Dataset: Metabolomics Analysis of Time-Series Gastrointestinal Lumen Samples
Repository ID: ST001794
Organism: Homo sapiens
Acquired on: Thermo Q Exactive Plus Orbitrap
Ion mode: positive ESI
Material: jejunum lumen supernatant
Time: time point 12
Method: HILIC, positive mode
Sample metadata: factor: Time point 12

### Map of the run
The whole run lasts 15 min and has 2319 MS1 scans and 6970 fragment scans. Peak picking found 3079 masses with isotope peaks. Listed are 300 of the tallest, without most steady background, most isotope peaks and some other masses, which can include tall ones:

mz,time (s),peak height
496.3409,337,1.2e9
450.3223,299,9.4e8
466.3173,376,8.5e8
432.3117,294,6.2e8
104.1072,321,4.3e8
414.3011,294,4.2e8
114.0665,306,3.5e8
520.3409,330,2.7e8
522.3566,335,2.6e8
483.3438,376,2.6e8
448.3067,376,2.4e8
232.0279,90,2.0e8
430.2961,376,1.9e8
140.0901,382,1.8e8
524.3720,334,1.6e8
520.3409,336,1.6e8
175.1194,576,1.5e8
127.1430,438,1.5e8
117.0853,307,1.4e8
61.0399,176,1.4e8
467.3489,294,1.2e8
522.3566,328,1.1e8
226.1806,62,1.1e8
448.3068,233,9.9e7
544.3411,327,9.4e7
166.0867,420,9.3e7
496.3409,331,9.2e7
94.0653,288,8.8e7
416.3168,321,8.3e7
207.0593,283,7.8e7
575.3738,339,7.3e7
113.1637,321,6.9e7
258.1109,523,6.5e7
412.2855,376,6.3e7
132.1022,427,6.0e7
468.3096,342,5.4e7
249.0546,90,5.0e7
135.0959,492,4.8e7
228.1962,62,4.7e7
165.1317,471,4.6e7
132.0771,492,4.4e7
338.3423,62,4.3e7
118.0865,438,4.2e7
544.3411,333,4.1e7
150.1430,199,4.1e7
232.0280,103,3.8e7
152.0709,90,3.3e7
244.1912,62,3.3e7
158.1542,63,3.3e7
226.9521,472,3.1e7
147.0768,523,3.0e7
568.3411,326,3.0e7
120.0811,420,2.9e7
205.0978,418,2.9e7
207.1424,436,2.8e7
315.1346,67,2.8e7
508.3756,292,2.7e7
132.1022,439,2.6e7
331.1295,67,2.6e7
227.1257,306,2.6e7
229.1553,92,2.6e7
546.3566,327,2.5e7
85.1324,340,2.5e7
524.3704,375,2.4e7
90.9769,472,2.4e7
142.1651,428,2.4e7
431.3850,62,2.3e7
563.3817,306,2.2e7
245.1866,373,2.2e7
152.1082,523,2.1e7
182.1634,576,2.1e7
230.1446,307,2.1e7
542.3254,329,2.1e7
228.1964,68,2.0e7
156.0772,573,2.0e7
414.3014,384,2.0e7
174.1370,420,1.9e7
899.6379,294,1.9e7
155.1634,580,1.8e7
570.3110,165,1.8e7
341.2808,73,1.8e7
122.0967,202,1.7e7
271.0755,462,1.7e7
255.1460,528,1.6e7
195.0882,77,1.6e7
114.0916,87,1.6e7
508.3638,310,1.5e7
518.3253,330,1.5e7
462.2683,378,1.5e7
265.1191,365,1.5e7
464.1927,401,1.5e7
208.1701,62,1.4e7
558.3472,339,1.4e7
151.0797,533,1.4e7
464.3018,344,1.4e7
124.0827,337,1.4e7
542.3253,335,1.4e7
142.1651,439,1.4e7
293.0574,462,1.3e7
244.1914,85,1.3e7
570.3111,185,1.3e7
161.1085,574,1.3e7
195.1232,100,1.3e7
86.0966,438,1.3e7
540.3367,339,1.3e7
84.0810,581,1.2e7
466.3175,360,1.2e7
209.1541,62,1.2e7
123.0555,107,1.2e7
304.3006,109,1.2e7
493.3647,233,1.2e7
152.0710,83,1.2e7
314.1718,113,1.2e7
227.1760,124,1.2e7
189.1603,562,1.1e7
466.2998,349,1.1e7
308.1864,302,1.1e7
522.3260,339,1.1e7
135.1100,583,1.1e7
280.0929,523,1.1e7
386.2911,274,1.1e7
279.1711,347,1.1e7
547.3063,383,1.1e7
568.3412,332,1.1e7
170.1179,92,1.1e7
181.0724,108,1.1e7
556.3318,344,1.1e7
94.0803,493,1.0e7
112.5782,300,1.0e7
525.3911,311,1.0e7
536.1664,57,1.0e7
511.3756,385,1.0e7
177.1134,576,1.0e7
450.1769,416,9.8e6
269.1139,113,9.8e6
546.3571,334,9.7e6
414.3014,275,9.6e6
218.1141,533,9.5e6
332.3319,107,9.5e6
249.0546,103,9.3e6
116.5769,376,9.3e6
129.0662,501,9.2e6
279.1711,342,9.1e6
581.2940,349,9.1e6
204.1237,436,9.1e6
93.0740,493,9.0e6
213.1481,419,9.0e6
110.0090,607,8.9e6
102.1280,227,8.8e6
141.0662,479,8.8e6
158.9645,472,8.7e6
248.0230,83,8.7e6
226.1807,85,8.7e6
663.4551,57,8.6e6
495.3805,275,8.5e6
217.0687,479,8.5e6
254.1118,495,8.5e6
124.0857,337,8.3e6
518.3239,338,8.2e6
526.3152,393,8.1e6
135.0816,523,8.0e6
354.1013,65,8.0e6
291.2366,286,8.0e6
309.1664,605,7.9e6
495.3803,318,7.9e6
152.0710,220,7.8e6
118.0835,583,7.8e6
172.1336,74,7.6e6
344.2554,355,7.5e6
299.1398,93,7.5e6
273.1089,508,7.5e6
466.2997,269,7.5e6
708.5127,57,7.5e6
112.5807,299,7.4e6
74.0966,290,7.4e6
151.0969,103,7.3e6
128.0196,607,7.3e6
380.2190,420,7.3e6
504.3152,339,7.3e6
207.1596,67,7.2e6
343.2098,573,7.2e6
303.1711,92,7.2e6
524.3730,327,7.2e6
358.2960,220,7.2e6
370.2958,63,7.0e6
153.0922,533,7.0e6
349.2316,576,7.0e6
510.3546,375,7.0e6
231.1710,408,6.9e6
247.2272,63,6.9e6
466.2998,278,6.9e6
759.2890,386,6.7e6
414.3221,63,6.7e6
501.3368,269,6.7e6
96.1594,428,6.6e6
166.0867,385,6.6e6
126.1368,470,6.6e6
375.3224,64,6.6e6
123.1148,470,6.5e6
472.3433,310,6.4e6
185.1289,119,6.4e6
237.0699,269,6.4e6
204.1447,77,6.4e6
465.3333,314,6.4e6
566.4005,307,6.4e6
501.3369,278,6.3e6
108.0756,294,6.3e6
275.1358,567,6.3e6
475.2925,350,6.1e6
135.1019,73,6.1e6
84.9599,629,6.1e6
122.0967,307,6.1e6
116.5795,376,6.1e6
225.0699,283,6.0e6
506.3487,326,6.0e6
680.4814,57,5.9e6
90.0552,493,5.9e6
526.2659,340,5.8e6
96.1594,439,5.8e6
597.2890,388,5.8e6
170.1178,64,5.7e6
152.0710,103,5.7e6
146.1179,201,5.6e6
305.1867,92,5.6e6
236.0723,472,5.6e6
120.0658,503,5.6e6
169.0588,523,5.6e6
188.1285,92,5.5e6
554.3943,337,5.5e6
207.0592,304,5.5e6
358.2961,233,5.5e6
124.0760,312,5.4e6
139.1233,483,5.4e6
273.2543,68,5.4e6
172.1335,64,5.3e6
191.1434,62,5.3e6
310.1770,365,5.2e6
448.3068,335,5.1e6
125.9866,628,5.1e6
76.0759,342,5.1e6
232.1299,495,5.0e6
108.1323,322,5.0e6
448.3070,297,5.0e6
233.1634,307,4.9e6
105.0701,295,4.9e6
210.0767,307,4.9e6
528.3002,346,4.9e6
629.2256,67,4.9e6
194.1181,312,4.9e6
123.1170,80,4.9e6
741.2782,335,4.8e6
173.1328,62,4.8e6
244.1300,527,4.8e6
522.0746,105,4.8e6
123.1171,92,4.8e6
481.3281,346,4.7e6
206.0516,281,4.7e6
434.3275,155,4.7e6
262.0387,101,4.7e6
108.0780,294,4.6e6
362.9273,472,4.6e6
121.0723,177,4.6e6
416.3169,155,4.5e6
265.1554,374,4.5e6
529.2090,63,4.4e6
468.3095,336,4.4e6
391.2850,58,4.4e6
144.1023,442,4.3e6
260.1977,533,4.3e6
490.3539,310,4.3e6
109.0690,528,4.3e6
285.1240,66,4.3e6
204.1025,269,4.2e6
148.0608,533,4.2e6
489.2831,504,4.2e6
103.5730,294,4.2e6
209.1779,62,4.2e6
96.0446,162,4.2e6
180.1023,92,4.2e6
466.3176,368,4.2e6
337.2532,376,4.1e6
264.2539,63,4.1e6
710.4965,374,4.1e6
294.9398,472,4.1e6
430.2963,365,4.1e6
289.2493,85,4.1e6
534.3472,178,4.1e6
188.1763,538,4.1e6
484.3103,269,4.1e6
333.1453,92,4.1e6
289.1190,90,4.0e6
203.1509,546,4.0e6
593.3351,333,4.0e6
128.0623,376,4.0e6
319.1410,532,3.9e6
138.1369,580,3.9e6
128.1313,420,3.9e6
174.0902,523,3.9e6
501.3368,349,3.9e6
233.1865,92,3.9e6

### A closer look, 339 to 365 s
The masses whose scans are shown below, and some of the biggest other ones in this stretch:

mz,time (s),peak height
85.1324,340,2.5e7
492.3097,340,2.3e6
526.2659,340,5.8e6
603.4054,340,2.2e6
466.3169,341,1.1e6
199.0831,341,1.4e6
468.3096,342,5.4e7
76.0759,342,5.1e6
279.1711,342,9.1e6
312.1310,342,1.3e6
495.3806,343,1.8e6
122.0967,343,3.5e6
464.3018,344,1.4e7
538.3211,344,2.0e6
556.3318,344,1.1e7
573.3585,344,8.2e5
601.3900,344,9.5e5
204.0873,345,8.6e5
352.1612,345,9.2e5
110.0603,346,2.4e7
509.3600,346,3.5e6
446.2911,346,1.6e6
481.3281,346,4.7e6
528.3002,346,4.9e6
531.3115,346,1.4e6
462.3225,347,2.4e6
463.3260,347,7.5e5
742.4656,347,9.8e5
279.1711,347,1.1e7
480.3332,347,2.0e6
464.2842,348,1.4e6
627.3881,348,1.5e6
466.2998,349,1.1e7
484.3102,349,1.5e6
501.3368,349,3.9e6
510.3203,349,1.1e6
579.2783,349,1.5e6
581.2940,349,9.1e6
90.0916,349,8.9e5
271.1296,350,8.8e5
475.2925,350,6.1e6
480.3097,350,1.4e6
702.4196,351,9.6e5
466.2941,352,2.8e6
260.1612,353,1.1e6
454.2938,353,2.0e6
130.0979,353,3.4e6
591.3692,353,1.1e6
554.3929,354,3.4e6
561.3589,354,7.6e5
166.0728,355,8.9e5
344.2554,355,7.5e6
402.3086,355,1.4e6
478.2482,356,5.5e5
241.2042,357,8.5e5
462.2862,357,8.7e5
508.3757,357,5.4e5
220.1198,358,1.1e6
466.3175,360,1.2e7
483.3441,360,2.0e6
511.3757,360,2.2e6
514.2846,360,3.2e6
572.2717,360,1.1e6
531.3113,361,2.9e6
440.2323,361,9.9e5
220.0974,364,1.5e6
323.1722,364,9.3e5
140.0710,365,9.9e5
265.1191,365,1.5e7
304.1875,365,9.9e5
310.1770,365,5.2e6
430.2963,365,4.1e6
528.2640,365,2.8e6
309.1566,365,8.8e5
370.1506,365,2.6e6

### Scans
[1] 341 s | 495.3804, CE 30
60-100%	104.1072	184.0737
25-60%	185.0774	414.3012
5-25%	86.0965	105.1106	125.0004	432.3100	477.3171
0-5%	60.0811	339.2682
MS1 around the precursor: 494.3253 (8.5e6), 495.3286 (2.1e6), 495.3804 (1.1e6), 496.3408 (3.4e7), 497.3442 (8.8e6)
Small ions: 104.1072 C5H14NO+, 86.0965 C5H12N+. Often a marker: 104.1072 (choline); isomers are possible. No confident formula. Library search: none. The spectrum may be mixed.

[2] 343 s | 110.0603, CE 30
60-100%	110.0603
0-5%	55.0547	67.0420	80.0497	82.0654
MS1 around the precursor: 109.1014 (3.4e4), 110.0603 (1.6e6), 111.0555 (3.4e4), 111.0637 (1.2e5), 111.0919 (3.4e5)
Ion C6H8NO+, likely [M+H]+ of C6H7NO; structure open. (p = 0.86).
Peak assignments: 55.0547 = C4H7+ (loss of C2HNO) | 80.0497 = C5H6N+ (loss of CH2O) | 82.0654 = C5H8N+ (loss of CO) | 110.0603 = C6H8NO+ precursor
Structure candidates for C6H7NO [M+H]+, most likely first: Cn1cccc1C=O 0.25 | 3-Hydroxy-2-methylpyridine, Cc1ncccc1O 0.10 | 6-Methyl-3-hydroxypyridine, Cc1ccc(O)cn1 0.03 | something else 0.62

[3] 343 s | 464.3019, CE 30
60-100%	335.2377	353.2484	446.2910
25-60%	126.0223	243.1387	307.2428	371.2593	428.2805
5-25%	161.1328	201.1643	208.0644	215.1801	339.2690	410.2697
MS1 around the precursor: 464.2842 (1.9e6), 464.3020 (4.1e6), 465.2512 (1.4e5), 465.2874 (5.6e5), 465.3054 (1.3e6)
Level 3: related to the [M+H]+ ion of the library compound, CC(CCC(=O)OCCN)C1CCC2C3C(O)CC4CC(O)CCC4(C)C3CC(=O)C12C, with +O -H2 (+13.9793 Da). Ion C26H42NO6+, neutral C26H41NO6. The formula is firmer than the structure.
Peak assignments: 161.1328 = C12H17+ | 243.1387 = C16H19O2+ | 307.2428 = C23H31+ | 335.2377 = C24H31O+ | 353.2484 = C24H33O2+ | 371.2593 = C24H35O3+ (loss of C2H7NO3) | 410.2697 = C26H36NO3+ (loss of 3 H2O) | 428.2805 = C26H38NO4+ (loss of 2 H2O) | 446.2910 = C26H40NO5+ (loss of H2O)

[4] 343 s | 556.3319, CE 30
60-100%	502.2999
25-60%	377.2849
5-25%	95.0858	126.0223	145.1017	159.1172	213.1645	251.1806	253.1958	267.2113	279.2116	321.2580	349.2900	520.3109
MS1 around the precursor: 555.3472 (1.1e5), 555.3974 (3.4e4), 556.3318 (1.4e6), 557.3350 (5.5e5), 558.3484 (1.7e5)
Ion formula C29H50NO7S+; adduct and structure open. (p = 0.95). Likely class: Steroids and steroid derivatives.
Peak assignments: 95.0858 = C7H11+ | 126.0223 = C2H8NO3S+ | 145.1017 = C11H13+ | 159.1172 = C12H15+ | 213.1645 = C16H21+ | 251.1806 = C19H23+ | 253.1958 = C19H25+ | 267.2113 = C20H27+ | 279.2116 = C21H27+ | 349.2900 = C26H37+ | 377.2849 = C27H37O+ | 502.2999 = C29H44NO4S+ (loss of 3 H2O) | 520.3109 = C29H46NO5S+ (loss of 2 H2O)

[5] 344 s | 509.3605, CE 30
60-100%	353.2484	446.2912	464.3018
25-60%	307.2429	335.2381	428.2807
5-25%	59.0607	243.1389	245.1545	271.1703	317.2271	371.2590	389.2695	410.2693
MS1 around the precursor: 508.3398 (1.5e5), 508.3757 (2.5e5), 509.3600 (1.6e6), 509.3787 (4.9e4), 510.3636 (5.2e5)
Ion C28H49N2O6+, likely [M+NH4]+ of C28H45NO6; structure open. (p = 0.92).
Peak assignments: 59.0607 = C2H7N2+ | 243.1389 = C16H19O2+ | 245.1545 = C16H21O2+ | 271.1703 = C18H23O2+ | 389.2695 = C24H37O4+ | 410.2693 = C26H36NO3+ | 428.2807 = C26H38NO4+ | 446.2912 = C26H40NO5+ | 464.3018 = C26H42NO6+ (loss of C2H7N)
Structure candidates for C28H45NO6 [M+NH4]+, most likely first: CC(CCC(=O)NCCCC(=O)O)C1CCC2C3C(O)CC4CC(O)CCC4(C)C3CC(=O)C12C (in silico) 0.19 | something else 0.81

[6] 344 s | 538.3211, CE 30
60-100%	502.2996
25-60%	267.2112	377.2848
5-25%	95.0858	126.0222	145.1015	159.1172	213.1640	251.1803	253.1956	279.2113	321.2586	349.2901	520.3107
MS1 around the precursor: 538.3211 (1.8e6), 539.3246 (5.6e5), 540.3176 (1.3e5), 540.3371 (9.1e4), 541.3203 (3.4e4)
Elutes with scan 4, and the two masses fit one molecule, C29H49NO7S, as [M+H]+ there and [M+H-H2O]+ here. That would make the ion C29H48NO6S+.
Peak assignments: 95.0858 = C7H11+ | 126.0222 = C2H8NO3S+ | 145.1015 = C11H13+ | 159.1172 = C12H15+ | 213.1640 = C16H21+ | 251.1803 = C19H23+ | 253.1956 = C19H25+ | 267.2112 = C20H27+ | 279.2113 = C21H27+ | 321.2586 = C24H33+ | 349.2901 = C26H37+ | 377.2848 = C27H37O+ | 502.2996 = C29H44NO4S+ (loss of 2 H2O) | 520.3107 = C29H46NO5S+ (loss of H2O)

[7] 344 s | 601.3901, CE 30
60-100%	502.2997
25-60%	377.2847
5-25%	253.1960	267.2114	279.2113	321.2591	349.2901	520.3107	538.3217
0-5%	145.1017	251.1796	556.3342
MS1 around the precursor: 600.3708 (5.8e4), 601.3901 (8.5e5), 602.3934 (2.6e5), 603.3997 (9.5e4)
Candidate ion formulas, none certain: C31H57N2O7S+ 0.09. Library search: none.

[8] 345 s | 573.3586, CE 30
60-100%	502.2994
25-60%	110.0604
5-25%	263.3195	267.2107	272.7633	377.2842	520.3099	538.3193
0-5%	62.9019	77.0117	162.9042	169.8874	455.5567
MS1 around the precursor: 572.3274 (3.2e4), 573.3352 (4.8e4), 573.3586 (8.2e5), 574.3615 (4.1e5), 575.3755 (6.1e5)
Elutes with scan 4, and together they fit one molecule, C29H49NO7S, as [M+H]+ there and [M+NH4]+ here. That would make the ion C29H53N2O7S+.
Peak assignments: 110.0604 = C6H8NO+ | 267.2107 = C20H27+ | 502.2994 = C29H44NO4S+ | 520.3099 = C29H46NO5S+ (loss of 2 H2O + NH3)
Structure candidates for C29H49NO7S [M+NH4]+, most likely first: CC(=CCCC(C)C1CCC2C3C(O)CC4CC(O)CCC4(C)C3CC(O)C12C)C(=O)NCCS(=O)(=O)O (in silico) 0.15 | something else 0.85

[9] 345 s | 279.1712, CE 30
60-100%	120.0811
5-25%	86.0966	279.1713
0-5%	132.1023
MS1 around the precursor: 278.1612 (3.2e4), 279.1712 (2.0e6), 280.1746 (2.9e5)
[M+H]+ of C15H22N2O3; a weak lead is H-Phe-Leu-OH, CC(C)CC(NC(=O)C(N)Cc1ccccc1)C(=O)O or something close to it. (p = 0.55). Likely class: Carboxylic acids and derivatives.
Peak assignments: 86.0966 = C5H12N+ | 120.0811 = C8H10N+ | 132.1023 = C6H14NO2+ | 279.1713 = C15H23N2O3+ precursor

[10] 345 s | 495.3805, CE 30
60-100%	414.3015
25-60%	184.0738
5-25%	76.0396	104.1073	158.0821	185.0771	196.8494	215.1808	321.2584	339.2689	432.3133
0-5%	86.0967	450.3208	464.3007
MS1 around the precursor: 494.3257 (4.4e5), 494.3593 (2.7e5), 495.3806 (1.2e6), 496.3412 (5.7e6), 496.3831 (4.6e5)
Tentative composition C28H51N2O5+. (p = 0.73). Likely class: Steroids and steroid derivatives. This scan alone may not settle the call.
Peak assignments: 76.0396 = C2H6NO2+ | 86.0967 = C5H12N+ | 104.1073 = C5H14NO+ | 158.0821 = C7H12NO3+ | 215.1808 = C16H23+ | 414.3015 = C26H40NO3+

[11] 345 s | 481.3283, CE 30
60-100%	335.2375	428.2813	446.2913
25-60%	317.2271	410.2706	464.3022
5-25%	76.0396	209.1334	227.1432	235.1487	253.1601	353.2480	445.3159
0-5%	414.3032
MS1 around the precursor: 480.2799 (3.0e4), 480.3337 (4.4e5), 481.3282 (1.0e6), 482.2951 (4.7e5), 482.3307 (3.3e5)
Tentatively 7-oxo-glycodeoxycholate, CC(CCC(=O)NCC(=O)O)C1CCC2C3C(=O)CC4CC(O)CCC4(C)C3CC(O)C12C (C26H41NO6, [M+NH4]+). (p = 0.61). Likely class: Steroids and steroid derivatives.
Peak assignments: 76.0396 = C2H6NO2+ | 209.1334 = C16H17+ | 227.1432 = C16H19O+ | 235.1487 = C18H19+ | 253.1601 = C18H21O+ | 317.2271 = C24H29+ | 335.2375 = C24H31O+ | 353.2480 = C24H33O2+ | 410.2706 = C26H36NO3+ | 428.2813 = C26H38NO4+ (loss of 2 H2O + NH3) | 446.2913 = C26H40NO5+ (loss of H2O + NH3) | 464.3022 = C26H42NO6+ (loss of NH3)
Structure candidates for C26H41NO6 [M+NH4]+, most likely first: 7-oxo-glycodeoxycholate, CC(CCC(=O)NCC(=O)O)C1CCC2C3C(=O)CC4CC(O)CCC4(C)C3CC(O)C12C 0.61 | something else 0.39

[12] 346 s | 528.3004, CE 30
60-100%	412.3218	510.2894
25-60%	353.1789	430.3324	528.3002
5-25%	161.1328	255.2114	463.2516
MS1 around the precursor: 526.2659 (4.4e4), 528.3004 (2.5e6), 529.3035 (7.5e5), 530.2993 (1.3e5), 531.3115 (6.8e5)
Ion C27H46NO7S+, likely [M+H]+ of C27H45NO7S; structure open. (p = 0.97). Likely class: Steroids and steroid derivatives.
Peak assignments: 161.1328 = C12H17+ | 255.2114 = C19H27+ | 353.1789 = C19H29O4S+ | 430.3324 = C27H44NO3+ (loss of H2O4S) | 463.2516 = C26H39O5S+ | 510.2894 = C27H44NO6S+ (loss of H2O) | 528.3002 = C27H46NO7S+ precursor

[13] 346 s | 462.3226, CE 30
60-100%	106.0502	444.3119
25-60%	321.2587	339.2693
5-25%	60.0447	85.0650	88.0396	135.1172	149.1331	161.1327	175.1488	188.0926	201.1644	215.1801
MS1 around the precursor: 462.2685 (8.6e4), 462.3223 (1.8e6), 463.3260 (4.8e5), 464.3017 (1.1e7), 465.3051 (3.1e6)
C27H45NO6, seen as [M+H-H2O]+. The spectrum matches Ser-CDCA, CC(CCC(=O)NC(CO)C(=O)O)C1CCC2C3C(O)CC4CC(O)CCC4(C)C3CCC12C (MSI level 2). The spectrum does not separate it from Ser-HDCA (CC(CCC(=O)NC(CO)C(=O)O)C1CCC2C3CC(O)C4CC(O)CCC4(C)C3CCC12C).
Peak assignments: 85.0650 = C5H9O+ | 88.0396 = C3H6NO2+ | 106.0502 = C3H8NO3+ | 135.1172 = C10H15+ | 149.1331 = C11H17+ | 161.1327 = C12H17+ | 175.1488 = C13H19+ | 188.0926 = C8H14NO4+ | 201.1644 = C15H21+ | 215.1801 = C16H23+ | 321.2587 = C24H33+ | 339.2693 = C24H35O+ | 444.3119 = C27H42NO4+ (loss of H2O)

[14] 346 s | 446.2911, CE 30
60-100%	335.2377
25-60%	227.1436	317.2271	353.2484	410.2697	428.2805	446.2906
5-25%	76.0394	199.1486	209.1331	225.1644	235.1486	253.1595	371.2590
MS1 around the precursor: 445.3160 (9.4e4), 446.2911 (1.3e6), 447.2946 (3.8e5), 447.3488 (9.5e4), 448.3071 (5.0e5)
Elutes with scan 11, and together they fit one molecule, C26H41NO6, as [M+NH4]+ there and [M+H-H2O]+ here. So this ion is probably C26H40NO5+.
Peak assignments: 76.0394 = C2H6NO2+ | 199.1486 = C15H19+ | 209.1331 = C16H17+ | 225.1644 = C17H21+ | 227.1436 = C16H19O+ | 235.1486 = C18H19+ | 253.1595 = C18H21O+ | 317.2271 = C24H29+ | 335.2377 = C24H31O+ | 353.2484 = C24H33O2+ (loss of C2H7NO3) | 371.2590 = C24H35O3+ (loss of C2H5NO2) | 410.2697 = C26H36NO3+ (loss of 2 H2O) | 428.2805 = C26H38NO4+ (loss of H2O) | 446.2906 = C26H40NO5+ precursor

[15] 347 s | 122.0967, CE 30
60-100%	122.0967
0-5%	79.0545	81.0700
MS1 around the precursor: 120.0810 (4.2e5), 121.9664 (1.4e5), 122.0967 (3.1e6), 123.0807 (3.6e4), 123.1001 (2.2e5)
Ion formula C8H12N+; adduct and structure open. This scan alone may not settle the call. (p = 0.98).
Peak assignments: 79.0545 = C6H7+ (loss of C2H5N) | 81.0700 = C6H9+ (loss of C2H3N) | 122.0967 = C8H12N+ precursor

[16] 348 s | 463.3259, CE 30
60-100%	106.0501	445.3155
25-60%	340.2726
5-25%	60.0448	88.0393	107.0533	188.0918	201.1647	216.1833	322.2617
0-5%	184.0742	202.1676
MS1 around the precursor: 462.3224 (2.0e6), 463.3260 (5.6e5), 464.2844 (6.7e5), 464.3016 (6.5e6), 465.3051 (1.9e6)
Ion formula C27H44NO5+; adduct and structure open. The selected precursor is its M+1 isotope peak.

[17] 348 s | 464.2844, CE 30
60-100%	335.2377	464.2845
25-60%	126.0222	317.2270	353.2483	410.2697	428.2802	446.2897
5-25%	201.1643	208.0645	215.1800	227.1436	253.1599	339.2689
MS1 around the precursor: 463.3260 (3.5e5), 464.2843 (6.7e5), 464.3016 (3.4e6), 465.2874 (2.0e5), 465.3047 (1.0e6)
Candidate ion formulas, none certain: C26H42NO4S+ 0.84. Under C26H42NO4S+: assigned ions: 428.2802 C26H38NO4+, 410.2697 C26H36NO3+, 353.2483 C24H33O2+, 339.2689 C24H35O+, 335.2377 C24H31O+, 317.2270 C24H29+, 253.1599 C18H21O+, 227.1436 C16H19O+, 215.1800 C16H23+, 208.0645 C7H14NO4S+, 201.1643 C15H21+, 126.0222 C2H8NO3S+. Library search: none. The spectrum may be mixed.

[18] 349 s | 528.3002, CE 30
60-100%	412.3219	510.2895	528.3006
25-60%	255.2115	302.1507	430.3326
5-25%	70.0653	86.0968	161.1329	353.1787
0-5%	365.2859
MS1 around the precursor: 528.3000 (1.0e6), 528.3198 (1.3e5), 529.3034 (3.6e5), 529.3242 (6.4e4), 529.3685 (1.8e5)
Ion C27H46NO7S+, likely [M+H]+ of C27H45NO7S; structure open. (p = 0.94). Likely class: Steroids and steroid derivatives.
Peak assignments: 70.0653 = C4H8N+ | 86.0968 = C5H12N+ | 161.1329 = C12H17+ | 255.2115 = C19H27+ | 353.1787 = C19H29O4S+ | 365.2859 = C26H37O+ | 430.3326 = C27H44NO3+ (loss of H2O4S) | 510.2895 = C27H44NO6S+ (loss of H2O) | 528.3006 = C27H46NO7S+ precursor

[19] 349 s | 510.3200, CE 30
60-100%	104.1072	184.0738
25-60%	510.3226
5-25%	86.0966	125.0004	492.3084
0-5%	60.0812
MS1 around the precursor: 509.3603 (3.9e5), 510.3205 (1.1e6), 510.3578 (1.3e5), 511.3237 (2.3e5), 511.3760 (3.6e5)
A weak lead: LPC 16:1;O, C24H48NO8P, [M+H]+. (p = 0.95).
Peak assignments: 60.0812 = C3H10N+ | 86.0966 = C5H12N+ | 104.1072 = C5H14NO+ | 125.0004 = C2H6O4P+ | 184.0738 = C5H15NO4P+ | 492.3084 = C24H47NO7P+ (loss of H2O) | 510.3226 = C24H49NO8P+ precursor

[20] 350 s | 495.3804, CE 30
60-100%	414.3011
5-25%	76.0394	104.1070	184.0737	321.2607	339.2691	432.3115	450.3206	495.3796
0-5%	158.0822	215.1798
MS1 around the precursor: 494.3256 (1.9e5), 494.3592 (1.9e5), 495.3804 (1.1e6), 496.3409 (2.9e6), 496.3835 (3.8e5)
Ion C28H51N2O5+, likely [M+NH4]+ of C28H47NO5; structure open. (p = 0.73). Likely class: Steroids and steroid derivatives.
Peak assignments: 76.0394 = C2H6NO2+ | 104.1070 = C5H14NO+ | 158.0822 = C7H12NO3+ | 215.1798 = C16H23+ | 414.3011 = C26H40NO3+ | 432.3115 = C26H42NO4+ | 495.3796 = C28H51N2O5+ precursor
Structure candidates for C28H47NO5 [M+NH4]+, most likely first: CCOC(=O)CNC(=O)CCC(C)C1CCC2C3CCC4CC(O)CCC4(C)C3CC(O)C12C 0.06 | CCOC(=O)CNC(=O)CCC(C)C1CCC2C3C(O)CC4CC(O)CCC4(C)C3CCC12C 0.06 | CCOC1CCC2(C)C(C1)CC(O)C1C2CCC2(C)C(C(C)CCC(=O)NCC(=O)O)CCC12 (in silico) 0.03 | something else 0.85

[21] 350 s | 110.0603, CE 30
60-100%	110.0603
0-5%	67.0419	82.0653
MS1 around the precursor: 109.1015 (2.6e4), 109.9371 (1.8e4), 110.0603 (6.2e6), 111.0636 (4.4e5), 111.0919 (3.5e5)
Ion C6H8NO+, likely [M+H]+ of C6H7NO; structure open. (p = 0.86).
Peak assignments: 82.0653 = C5H8N+ (loss of CO) | 110.0603 = C6H8NO+ precursor
Structure candidates for C6H7NO [M+H]+, most likely first: Cn1cccc1C=O 0.18 | 3-Hydroxy-2-methylpyridine, Cc1ncccc1O 0.07 | 6-Methyl-3-hydroxypyridine, Cc1ccc(O)cn1 0.05 | something else 0.70

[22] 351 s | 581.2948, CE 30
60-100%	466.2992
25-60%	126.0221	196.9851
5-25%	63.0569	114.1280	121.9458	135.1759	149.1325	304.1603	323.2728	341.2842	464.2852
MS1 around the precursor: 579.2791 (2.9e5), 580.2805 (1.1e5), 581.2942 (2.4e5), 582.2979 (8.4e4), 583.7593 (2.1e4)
Ion formula C26H49N2O8S2+; adduct and structure open.

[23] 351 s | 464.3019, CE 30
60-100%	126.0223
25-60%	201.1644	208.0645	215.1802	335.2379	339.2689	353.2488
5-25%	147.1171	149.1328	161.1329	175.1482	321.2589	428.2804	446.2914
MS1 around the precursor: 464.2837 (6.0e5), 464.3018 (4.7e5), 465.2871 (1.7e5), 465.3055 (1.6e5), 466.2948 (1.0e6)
Ion formula C26H42NO6+; adduct and structure open. (p = 0.97) Likely class: Steroids and steroid derivatives. The spectrum may be mixed.
Peak assignments: 147.1171 = C11H15+ | 149.1328 = C11H17+ | 161.1329 = C12H17+ | 175.1482 = C13H19+ | 201.1644 = C15H21+ | 215.1802 = C16H23+ | 321.2589 = C24H33+ | 335.2379 = C24H31O+ | 339.2689 = C24H35O+ | 353.2488 = C24H33O2+ | 428.2804 = C26H38NO4+ (loss of 2 H2O) | 446.2914 = C26H40NO5+ (loss of H2O)

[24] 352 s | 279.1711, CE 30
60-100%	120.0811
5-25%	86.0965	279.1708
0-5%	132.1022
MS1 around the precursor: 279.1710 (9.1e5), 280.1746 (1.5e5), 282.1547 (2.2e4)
[M+H]+ of C15H22N2O3; a weak lead is H-Phe-Leu-OH, CC(C)CC(NC(=O)C(N)Cc1ccccc1)C(=O)O or something close to it. (p = 0.55). Likely class: Carboxylic acids and derivatives.
Peak assignments: 86.0965 = C5H12N+ | 120.0811 = C8H10N+ | 132.1022 = C6H14NO2+ | 279.1708 = C15H23N2O3+ precursor

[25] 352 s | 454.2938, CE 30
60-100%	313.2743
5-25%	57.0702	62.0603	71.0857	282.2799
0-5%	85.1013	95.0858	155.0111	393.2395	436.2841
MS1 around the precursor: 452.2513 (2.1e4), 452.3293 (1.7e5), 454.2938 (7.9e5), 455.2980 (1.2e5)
Probably LPE 16:0, C21H44NO7P, as [M+H]+. (p = 0.81).
Peak assignments: 57.0702 = C4H9+ | 62.0603 = C2H8NO+ | 71.0857 = C5H11+ | 85.1013 = C6H13+ | 95.0858 = C7H11+ | 155.0111 = C3H8O5P+ | 282.2799 = C18H36NO+ | 313.2743 = C19H37O3+ | 436.2841 = C21H43NO6P+ (loss of H2O)

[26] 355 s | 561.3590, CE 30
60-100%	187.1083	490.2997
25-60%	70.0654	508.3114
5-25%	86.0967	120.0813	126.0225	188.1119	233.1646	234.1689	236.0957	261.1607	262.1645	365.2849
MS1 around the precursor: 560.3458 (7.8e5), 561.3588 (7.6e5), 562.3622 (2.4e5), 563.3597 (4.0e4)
Small ions: 120.0813 C8H10N+, 86.0967 C5H12N+, 70.0654 C4H8N+. Often a marker: 86.0967 (leucine or isoleucine immonium), 70.0654 (proline immonium); isomers are possible. No confident formula. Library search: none.

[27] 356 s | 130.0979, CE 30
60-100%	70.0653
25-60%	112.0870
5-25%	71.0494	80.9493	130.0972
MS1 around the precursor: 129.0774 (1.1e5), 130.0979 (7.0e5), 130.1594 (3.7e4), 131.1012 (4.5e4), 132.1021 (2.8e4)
Ion C5H12N3O+, likely [M+H]+ of C5H11N3O; structure open. (p = 0.88).
Peak assignments: 70.0653 = C4H8N+ (loss of CH4N2O) | 71.0494 = C4H7O+ (loss of CH5N3) | 112.0870 = C5H10N3+ (loss of H2O) | 130.0972 = C5H12N3O+ precursor
Structure candidates for C5H11N3O [M+H]+, most likely first: 4-guanidinobutanal, N=C(N)NCCCC=O 0.24 | 2-hydroxypyrrolidine-1-carboximidamide, N=C(N)N1CCCC1O 0.15 | something else 0.61

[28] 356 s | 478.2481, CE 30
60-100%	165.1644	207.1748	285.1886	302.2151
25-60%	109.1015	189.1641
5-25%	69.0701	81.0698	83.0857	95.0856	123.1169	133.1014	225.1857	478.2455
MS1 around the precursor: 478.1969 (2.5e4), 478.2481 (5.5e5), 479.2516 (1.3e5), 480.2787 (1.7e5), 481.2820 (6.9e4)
Mass differences fit C6H8O6 to 302.2151. Candidate ion formulas, none certain: C22H40NO8S+ 0.70. Under C22H40NO8S+: fragments: 302.2151 C16H32NO2S+, 285.1886 C16H29O2S+, 225.1857 C14H25O2+, 207.1748 C14H23O+, 189.1641 C14H21+, 165.1644 C12H21+, 133.1014 C10H13+, 123.1169 C9H15+, 109.1015 C8H13+, 95.0856 C7H11+, 83.0857 C6H11+, 81.0698 C6H9+, 69.0701 C5H9+. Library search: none.

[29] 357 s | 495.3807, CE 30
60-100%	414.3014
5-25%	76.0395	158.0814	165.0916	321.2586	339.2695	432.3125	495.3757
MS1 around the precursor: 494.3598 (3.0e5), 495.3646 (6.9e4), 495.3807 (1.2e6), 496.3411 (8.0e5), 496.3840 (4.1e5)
Ion C28H51N2O5+, likely [M+NH4]+ of C28H47NO5; structure open. (p = 0.73). Likely class: Steroids and steroid derivatives.
Peak assignments: 76.0395 = C2H6NO2+ | 158.0814 = C7H12NO3+ | 165.0916 = C10H13O2+ | 414.3014 = C26H40NO3+ | 432.3125 = C26H42NO4+ | 495.3757 = C28H51N2O5+ precursor
Structure candidates for C28H47NO5 [M+NH4]+, most likely first: CCOC(=O)CNC(=O)CCC(C)C1CCC2C3CCC4CC(O)CCC4(C)C3CC(O)C12C 0.06 | CCOC(=O)CNC(=O)CCC(C)C1CCC2C3C(O)CC4CC(O)CCC4(C)C3CCC12C 0.06 | CCOC1CCC2(C)C(C1)CC(O)C1C2CCC2(C)C(C(C)CCC(=O)NCC(=O)O)CCC12 (in silico) 0.03 | something else 0.85

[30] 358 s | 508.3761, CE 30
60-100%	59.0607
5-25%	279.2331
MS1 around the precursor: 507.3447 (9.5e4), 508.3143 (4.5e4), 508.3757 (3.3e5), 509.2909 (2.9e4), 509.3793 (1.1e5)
Candidate ion formulas, none certain: C28H50N3O5+ 0.66. Top candidate: [M+H]+ of C28H49N3O5. Under C28H50N3O5+: peaks explained: 279.2331 C18H31O2+, 59.0607 C2H7N2+. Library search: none.

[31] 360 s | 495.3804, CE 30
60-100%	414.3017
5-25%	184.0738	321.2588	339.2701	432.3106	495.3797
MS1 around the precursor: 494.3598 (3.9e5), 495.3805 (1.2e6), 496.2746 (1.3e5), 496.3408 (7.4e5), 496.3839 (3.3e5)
Ion C28H51N2O5+, likely [M+NH4]+ of C28H47NO5; structure open. (p = 0.73). Likely class: Steroids and steroid derivatives.
Peak assignments: 414.3017 = C26H40NO3+ | 495.3797 = C28H51N2O5+ precursor
Structure candidates for C28H47NO5 [M+NH4]+, most likely first: CCOC(=O)CNC(=O)CCC(C)C1CCC2C3CCC4CC(O)CCC4(C)C3CC(O)C12C 0.06 | CCOC(=O)CNC(=O)CCC(C)C1CCC2C3C(O)CC4CC(O)CCC4(C)C3CCC12C 0.06 | CCOC1CCC2(C)C(C1)CC(O)C1C2CCC2(C)C(C(C)CCC(=O)NCC(=O)O)CCC12 (in silico) 0.03 | something else 0.85

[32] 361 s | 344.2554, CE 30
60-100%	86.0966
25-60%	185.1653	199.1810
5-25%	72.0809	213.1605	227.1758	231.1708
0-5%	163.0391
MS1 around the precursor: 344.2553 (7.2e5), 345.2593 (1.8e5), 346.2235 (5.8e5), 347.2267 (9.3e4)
[M+H]+ of C17H33N3O4; a weak lead is Val-Leu-Ile, CCC(C)C(NC(=O)C(CC(C)C)NC(=O)C(N)C(C)C)C(=O)O or something close to it. (p = 0.51). Likely class: Polypeptides.
Peak assignments: 72.0809 = C4H10N+ | 86.0966 = C5H12N+ | 163.0391 = C9H7O3+ | 185.1653 = C10H21N2O+ | 199.1810 = C11H23N2O+ | 213.1605 = C11H21N2O2+ | 227.1758 = C12H23N2O2+ | 231.1708 = C11H23N2O3+

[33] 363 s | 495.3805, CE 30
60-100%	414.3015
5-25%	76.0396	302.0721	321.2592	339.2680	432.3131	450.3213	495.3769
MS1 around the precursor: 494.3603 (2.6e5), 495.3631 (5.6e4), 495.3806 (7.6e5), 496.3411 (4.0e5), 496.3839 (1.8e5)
Ion C28H51N2O5+, likely [M+NH4]+ of C28H47NO5; structure open. (p = 0.73). Likely class: Steroids and steroid derivatives.
Peak assignments: 76.0396 = C2H6NO2+ | 414.3015 = C26H40NO3+ | 432.3131 = C26H42NO4+ | 450.3213 = C26H44NO5+ (loss of C2H7N) | 495.3769 = C28H51N2O5+ precursor
Structure candidates for C28H47NO5 [M+NH4]+, most likely first: CCOC(=O)CNC(=O)CCC(C)C1CCC2C3CCC4CC(O)CCC4(C)C3CC(O)C12C 0.06 | CCOC(=O)CNC(=O)CCC(C)C1CCC2C3C(O)CC4CC(O)CCC4(C)C3CCC12C 0.06 | CCOC1CCC2(C)C(C1)CC(O)C1C2CCC2(C)C(C(C)CCC(=O)NCC(=O)O)CCC12 (in silico) 0.03 | something else 0.85

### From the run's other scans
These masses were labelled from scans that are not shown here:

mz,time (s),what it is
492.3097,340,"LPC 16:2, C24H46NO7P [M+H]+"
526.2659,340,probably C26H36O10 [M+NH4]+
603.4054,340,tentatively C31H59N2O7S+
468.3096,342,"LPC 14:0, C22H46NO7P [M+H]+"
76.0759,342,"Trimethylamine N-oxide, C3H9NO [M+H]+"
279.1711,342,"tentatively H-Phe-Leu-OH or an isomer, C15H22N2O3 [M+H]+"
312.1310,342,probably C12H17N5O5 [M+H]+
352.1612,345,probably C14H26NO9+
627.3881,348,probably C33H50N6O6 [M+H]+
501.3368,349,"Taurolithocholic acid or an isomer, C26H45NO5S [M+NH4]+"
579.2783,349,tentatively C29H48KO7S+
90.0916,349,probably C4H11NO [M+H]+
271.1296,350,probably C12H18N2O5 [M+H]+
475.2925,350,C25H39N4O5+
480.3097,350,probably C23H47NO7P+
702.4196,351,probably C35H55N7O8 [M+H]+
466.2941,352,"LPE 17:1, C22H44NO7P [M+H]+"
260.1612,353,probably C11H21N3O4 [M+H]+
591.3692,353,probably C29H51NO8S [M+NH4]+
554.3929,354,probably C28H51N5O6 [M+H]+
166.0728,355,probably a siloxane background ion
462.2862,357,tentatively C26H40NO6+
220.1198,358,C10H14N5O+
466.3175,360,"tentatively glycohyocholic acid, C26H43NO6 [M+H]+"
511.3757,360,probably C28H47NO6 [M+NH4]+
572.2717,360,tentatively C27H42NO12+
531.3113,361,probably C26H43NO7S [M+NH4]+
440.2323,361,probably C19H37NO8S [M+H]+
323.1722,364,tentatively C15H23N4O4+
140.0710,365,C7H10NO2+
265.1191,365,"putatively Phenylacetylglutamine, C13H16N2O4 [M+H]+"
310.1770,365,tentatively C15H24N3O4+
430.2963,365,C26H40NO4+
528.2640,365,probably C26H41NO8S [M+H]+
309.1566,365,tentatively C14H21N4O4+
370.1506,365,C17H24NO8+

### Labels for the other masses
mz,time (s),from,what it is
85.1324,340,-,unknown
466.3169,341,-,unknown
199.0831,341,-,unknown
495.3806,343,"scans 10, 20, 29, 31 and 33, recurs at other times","probably C28H47NO5 [M+NH4]+ (perhaps background, or a peak's tail)"
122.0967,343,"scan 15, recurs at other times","probably C8H12N+ (perhaps background, or a peak's tail)"
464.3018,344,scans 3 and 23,probably C26H41NO6 [M+H]+
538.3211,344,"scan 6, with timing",probably [M+H-H2O]+ of the molecule that gives 573.3585 (C29H49NO7S)
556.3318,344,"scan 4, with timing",probably [M+H]+ of the molecule that gives 573.3585 (C29H49NO7S)
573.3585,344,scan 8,probably C29H49NO7S [M+NH4]+
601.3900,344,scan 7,unknown
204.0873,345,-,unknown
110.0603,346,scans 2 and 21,probably C6H7NO [M+H]+
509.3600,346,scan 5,probably C28H45NO6 [M+NH4]+
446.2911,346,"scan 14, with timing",probably [M+H-H2O]+ of the molecule that gives 481.3281 (tentatively 7-oxo-glycodeoxycholate)
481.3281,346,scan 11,"tentatively 7-oxo-glycodeoxycholate, C26H41NO6 [M+NH4]+"
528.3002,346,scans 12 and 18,probably C27H45NO7S [M+H]+
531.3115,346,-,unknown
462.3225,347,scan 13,"putatively Ser-CDCA or an isomer, C27H45NO6 [M+H-H2O]+"
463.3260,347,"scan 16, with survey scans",probably an isotope peak of 462.3225
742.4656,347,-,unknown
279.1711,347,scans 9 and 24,"tentatively H-Phe-Leu-OH or an isomer, C15H22N2O3 [M+H]+"
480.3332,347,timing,probably [M+H]+ of the molecule that gives 462.3225 (putatively Ser-CDCA or an isomer)
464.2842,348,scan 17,unknown
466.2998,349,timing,probably [M+H-H2O]+ of the molecule that gives 501.3368 (Taurolithocholic acid or an isomer)
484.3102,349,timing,probably [M+H]+ of the molecule that gives 501.3368 (Taurolithocholic acid or an isomer)
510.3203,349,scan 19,"tentatively LPC 16:1;O, C24H48NO8P [M+H]+"
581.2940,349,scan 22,probably C26H49N2O8S2+
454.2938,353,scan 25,"likely LPE 16:0, C21H44NO7P [M+H]+"
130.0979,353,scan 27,probably C5H11N3O [M+H]+
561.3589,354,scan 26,unknown
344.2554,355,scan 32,"tentatively Val-Leu-Ile or an isomer, C17H33N3O4 [M+H]+"
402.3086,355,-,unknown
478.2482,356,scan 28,unknown
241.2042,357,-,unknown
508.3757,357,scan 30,unknown
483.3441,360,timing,probably [M+NH4]+ of the molecule that gives 466.3175 (tentatively glycohyocholic acid)
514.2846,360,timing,probably [M+H]+ of the molecule that gives 531.3113 (C26H43NO7S)
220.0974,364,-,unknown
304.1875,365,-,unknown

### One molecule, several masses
- At 344 s, 3 masses probably come from one molecule, C29H49NO7S: 573.3585 [M+NH4]+, 556.3318 [M+H]+ and 538.3211 [M+H-H2O]+.
- At 346 s, 2 masses probably come from one molecule, tentatively 7-oxo-glycodeoxycholate (C26H41NO6): 481.3281 [M+NH4]+ and 446.2911 [M+H-H2O]+.
- At 347 s, 2 masses probably come from one molecule, putatively Ser-CDCA or an isomer (C27H45NO6): 462.3225 [M+H-H2O]+ and 480.3332 [M+H]+.
- At 349 s, 3 masses probably come from one molecule, Taurolithocholic acid or an isomer (C26H45NO5S): 501.3368 [M+NH4]+, 484.3102 [M+H]+ and 466.2998 [M+H-H2O]+.
- At 360 s, 2 masses probably come from one molecule, tentatively glycohyocholic acid (C26H43NO6): 466.3175 [M+H]+ and 483.3441 [M+NH4]+.
- At 361 s, 2 masses probably come from one molecule, C26H43NO7S: 531.3113 [M+NH4]+ and 514.2846 [M+H]+.